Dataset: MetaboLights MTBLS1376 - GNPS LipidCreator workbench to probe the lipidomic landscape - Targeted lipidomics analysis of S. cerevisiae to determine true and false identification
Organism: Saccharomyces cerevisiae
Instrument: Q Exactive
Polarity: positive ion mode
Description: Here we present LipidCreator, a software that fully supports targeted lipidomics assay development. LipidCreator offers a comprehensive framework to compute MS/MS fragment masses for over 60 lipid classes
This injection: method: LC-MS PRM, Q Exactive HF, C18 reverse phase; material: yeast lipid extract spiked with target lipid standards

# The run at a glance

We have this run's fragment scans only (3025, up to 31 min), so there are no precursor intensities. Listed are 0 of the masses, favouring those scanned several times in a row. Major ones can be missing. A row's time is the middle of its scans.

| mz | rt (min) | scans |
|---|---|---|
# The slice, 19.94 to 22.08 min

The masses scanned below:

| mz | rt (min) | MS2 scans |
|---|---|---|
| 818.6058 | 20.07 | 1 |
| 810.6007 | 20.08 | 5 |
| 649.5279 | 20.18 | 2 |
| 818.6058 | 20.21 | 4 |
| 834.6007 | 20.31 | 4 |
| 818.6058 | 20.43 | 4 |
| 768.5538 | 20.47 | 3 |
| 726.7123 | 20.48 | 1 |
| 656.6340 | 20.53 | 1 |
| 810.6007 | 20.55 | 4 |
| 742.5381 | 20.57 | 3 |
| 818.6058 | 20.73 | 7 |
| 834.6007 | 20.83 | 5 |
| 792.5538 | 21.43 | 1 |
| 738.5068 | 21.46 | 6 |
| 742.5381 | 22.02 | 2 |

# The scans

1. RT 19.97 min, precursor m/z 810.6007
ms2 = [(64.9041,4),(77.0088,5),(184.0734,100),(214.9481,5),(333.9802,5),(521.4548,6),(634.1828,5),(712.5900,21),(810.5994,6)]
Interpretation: Lipid: PC 38:4 (C46H84NO8P, [M+H]+).
Peaks:
712.5900 = C45H78NO5+
810.5994 = precursor

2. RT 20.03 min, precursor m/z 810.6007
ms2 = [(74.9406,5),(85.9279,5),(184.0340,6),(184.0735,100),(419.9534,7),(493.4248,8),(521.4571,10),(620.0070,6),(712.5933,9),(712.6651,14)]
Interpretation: Fragments are those of a phosphatidylcholine. Mass fits PC 38:4, C46H84NO8P, as [M+H]+.
Peaks:
493.4248 = C31H57O4+
521.4571 = C33H61O4+

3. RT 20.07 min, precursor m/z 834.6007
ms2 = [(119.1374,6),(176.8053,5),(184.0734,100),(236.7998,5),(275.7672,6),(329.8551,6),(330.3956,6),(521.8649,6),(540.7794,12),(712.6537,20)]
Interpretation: Fragments are those of a phosphatidylcholine. Mass fits PC 40:6, C48H84NO8P, as [M+H]+.

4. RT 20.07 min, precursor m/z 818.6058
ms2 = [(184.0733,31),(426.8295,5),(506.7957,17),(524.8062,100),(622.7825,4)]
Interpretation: Ion formula probably C48H85NO7P+. The call may need more than this one scan. Much of the strong signal is not assigned to this ion.

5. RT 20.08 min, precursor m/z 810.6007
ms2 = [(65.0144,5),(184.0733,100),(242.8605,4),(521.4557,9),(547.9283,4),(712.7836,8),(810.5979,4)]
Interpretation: Fragments are those of a phosphatidylcholine. Mass fits PC 38:4, C46H84NO8P, as [M+H]+.
Peaks:
521.4557 = C33H61O4+
810.5979 = precursor

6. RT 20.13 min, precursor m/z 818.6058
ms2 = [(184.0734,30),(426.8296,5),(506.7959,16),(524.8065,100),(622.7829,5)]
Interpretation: Ion formula probably C48H85NO7P+. The call may need more than this one scan. Much of the strong signal is not assigned to this ion.

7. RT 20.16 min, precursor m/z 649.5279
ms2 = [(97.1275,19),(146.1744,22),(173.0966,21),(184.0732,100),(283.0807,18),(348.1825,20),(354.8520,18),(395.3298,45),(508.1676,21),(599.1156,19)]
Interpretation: sphingomyelin; SM 30:0;O2; C35H73N2O6P; [M+H]+. Sum composition; the individual chains are not resolved.
Peaks:
173.0966 = C12H13O+
395.3298 = C21H48O4P+

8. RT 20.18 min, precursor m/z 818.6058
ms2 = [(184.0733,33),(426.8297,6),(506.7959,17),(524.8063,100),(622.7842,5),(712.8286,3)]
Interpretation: Ion formula probably C48H85NO7P+. The call may need more than this one scan. Much of the strong signal is not assigned to this ion.

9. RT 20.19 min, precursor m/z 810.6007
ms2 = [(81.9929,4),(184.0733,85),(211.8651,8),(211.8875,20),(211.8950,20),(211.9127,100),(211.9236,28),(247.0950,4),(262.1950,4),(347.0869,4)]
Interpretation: Lipid: PC 38:4 (C46H84NO8P, [M+H]+). Only the total of carbons and double bonds is known.
Peaks:
81.9929 = C3NO2+
247.0950 = C7H20O7P+

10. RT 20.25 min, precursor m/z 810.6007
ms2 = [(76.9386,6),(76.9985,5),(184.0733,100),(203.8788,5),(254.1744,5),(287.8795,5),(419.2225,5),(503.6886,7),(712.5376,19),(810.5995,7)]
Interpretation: Lipid: PC 38:4 (C46H84NO8P, [M+H]+). Sum composition; the individual chains are not resolved.
Peaks:
254.1744 = C14H24NO3+
419.2225 = C27H31O4+
810.5995 = precursor

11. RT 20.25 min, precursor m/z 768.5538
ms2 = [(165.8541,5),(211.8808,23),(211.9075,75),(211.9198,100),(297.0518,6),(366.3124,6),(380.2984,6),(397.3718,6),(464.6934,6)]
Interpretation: Ion formula probably C43H79NO8P+. A better scan would help confirm this. Much of the strong signal is not assigned to this ion.

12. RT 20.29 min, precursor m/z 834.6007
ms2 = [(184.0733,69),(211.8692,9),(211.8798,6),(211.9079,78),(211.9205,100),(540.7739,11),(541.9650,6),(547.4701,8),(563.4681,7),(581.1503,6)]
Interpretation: [M+H]+ of PC 40:6, C48H84NO8P (rule-based lipid annotation). Sum composition; the individual chains are not resolved.
Peaks:
563.4681 = C35H63O5+

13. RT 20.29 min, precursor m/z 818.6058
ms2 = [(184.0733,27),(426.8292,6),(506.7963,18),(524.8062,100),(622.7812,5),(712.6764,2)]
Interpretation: Ion formula probably C48H85NO7P+. The call may need more than this one scan. Much of the strong signal is not assigned to this ion.

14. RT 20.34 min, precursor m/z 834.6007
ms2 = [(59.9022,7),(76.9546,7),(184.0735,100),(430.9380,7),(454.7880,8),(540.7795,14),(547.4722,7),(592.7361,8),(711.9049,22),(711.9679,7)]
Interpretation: Level 3: PC 40:6 | C48H84NO8P | [M+H]+.
Peaks:
547.4722 = C35H63O4+

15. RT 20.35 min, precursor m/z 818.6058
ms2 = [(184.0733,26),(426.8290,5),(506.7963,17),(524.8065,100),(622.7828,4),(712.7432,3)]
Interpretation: Ion formula probably C48H85NO7P+. The call may need more than this one scan. Much of the strong signal is not assigned to this ion.

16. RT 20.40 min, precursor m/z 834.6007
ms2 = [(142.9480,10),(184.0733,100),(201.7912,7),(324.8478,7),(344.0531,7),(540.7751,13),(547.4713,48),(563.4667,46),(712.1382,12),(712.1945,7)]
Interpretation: Level 3: PC 40:6 | C48H84NO8P | [M+H]+. Only the total of carbons and double bonds is known.
Peaks:
344.0531 = C13H15NO8P+
547.4713 = C35H63O4+
563.4667 = C35H63O5+

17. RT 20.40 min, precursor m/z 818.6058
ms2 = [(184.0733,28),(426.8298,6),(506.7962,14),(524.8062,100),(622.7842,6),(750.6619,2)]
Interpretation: Ion formula probably C48H85NO7P+. The call may need more than this one scan. Much of the strong signal is not assigned to this ion.

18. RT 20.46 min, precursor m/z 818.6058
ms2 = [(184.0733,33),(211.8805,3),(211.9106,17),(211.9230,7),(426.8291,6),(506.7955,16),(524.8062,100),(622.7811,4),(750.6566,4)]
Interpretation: Ion formula probably C48H85NO7P+. The call may need more than this one scan. Much of the strong signal is not assigned to this ion.

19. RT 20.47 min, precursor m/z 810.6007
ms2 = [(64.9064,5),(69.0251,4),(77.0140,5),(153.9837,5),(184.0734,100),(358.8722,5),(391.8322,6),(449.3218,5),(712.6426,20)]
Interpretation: Lipid: PC 38:4 (C46H84NO8P, [M+H]+).

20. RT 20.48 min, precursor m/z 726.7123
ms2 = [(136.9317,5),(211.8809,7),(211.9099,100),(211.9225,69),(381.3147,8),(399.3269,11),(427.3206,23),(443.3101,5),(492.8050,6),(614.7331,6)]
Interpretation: Ion formula probably C49H92NO2+. Much of the strong signal is not assigned to this ion.

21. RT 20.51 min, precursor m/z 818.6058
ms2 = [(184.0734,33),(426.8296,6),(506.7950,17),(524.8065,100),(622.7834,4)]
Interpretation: Ion formula probably C48H85NO7P+. The call may need more than this one scan. Much of the strong signal is not assigned to this ion.

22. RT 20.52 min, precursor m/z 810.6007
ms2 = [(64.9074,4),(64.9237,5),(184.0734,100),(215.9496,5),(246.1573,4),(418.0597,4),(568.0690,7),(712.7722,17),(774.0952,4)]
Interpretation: PC 38:4, C46H84NO8P, [M+H]+; phosphatidylcholine by its class-specific fragments. Only the total of carbons and double bonds is known.

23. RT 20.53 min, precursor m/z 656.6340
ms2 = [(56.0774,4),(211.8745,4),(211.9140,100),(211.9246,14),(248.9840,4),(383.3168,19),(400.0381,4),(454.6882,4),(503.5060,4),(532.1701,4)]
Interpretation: Likely inorganic or metal-containing ion.

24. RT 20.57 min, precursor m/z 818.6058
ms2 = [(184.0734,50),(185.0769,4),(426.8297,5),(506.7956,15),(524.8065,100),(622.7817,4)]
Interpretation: Ion formula probably C48H85NO7P+. The call may need more than this one scan. Much of the strong signal is not assigned to this ion.

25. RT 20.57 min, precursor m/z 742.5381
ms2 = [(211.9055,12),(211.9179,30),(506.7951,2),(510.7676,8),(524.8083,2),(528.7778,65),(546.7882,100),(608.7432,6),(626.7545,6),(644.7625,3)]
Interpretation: Ion formula probably C41H77NO8P+. The call may need more than this one scan. Much of the strong signal is not assigned to this ion.

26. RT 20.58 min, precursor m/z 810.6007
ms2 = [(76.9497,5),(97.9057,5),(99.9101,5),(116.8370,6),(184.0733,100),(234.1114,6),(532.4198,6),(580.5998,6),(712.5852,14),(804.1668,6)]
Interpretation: Fragments are those of a phosphatidylcholine. Mass fits PC 38:4, C46H84NO8P, as [M+H]+.

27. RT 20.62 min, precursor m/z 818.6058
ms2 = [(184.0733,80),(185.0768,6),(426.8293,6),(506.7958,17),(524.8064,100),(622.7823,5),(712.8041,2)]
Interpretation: Level 3: PC O-40:7 | C48H84NO7P | [M+H]+.

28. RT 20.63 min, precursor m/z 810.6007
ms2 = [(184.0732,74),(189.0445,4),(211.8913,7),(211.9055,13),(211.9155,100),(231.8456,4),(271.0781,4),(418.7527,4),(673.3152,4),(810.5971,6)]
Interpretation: Fragments are those of a phosphatidylcholine. Mass fits PC 38:4, C46H84NO8P, as [M+H]+.

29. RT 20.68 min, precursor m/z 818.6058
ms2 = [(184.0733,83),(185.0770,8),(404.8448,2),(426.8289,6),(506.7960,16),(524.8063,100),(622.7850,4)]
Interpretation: Level 3: PC O-40:7 | C48H84NO7P | [M+H]+.

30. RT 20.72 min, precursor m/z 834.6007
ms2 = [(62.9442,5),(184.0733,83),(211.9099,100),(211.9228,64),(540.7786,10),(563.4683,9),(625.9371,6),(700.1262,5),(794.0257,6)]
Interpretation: phosphatidylcholine; PC 40:6; C48H84NO8P; [M+H]+.
Peaks:
563.4683 = C35H63O5+

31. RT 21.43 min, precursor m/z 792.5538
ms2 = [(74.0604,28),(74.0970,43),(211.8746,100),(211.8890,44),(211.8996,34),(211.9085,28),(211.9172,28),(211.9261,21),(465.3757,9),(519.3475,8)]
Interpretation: Low-mass fragments fit 74.0970 C4H12N+, 74.0604 C3H8NO+.

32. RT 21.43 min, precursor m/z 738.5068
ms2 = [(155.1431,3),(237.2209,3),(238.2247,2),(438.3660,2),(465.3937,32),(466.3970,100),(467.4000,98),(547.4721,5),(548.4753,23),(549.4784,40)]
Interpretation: Ion formula probably C41H73NO8P+. The call may need more than this one scan.

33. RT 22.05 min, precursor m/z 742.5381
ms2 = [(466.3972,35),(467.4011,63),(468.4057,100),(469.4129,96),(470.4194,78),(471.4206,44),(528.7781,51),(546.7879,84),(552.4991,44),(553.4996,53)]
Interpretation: Ion formula probably C41H77NO8P+.
Peaks:
468.4057 = C28H54NO4+
471.4206 = C32H55O2+
552.4991 = C34H66NO4+ (C7H11O4P lost)
553.4996 = C38H65O2+

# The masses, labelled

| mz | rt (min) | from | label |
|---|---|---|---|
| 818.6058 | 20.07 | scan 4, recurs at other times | tentatively C48H85NO7P+ (the spectrum may be mixed) (perhaps background, or a peak's tail) |
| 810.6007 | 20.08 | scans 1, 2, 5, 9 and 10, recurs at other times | PC 38:4, C46H84NO8P [M+H]+ (perhaps background, or a peak's tail) |
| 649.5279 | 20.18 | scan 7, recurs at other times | SM 30:0;O2, C35H73N2O6P [M+H]+ (perhaps background, or a peak's tail) |
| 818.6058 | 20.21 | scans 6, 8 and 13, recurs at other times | tentatively C48H85NO7P+ (the spectrum may be mixed) (perhaps background, or a peak's tail) |
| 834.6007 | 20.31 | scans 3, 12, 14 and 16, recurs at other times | PC 40:6, C48H84NO8P [M+H]+ (perhaps background, or a peak's tail) |
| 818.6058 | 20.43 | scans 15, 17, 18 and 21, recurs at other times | tentatively C48H85NO7P+ (the spectrum may be mixed) (perhaps background, or a peak's tail) |
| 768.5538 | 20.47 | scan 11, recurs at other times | tentatively C43H79NO8P+ (the spectrum may be mixed) (perhaps background, or a peak's tail) |
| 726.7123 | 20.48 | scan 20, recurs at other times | tentatively C49H92NO2+ (the spectrum may be mixed) (perhaps background, or a peak's tail) |
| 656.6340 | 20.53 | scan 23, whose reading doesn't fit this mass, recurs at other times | unlabelled (perhaps background, or a peak's tail) |
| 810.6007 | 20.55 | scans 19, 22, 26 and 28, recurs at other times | PC 38:4, C46H84NO8P [M+H]+ (perhaps background, or a peak's tail) |
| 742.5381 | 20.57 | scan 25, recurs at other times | tentatively C41H77NO8P+ (the spectrum may be mixed) (perhaps background, or a peak's tail) |
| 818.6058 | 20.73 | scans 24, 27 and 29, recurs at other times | PC O-40:7, C48H84NO7P [M+H]+ (perhaps background, or a peak's tail) |
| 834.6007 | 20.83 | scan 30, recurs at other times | PC 40:6, C48H84NO8P [M+H]+ (perhaps background, or a peak's tail) |
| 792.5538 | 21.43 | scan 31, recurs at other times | unlabelled (perhaps background, or a peak's tail) |
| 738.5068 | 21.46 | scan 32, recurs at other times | tentatively C41H73NO8P+ (perhaps background, or a peak's tail) |
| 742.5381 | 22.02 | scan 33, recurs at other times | tentatively C41H77NO8P+ (perhaps background, or a peak's tail) |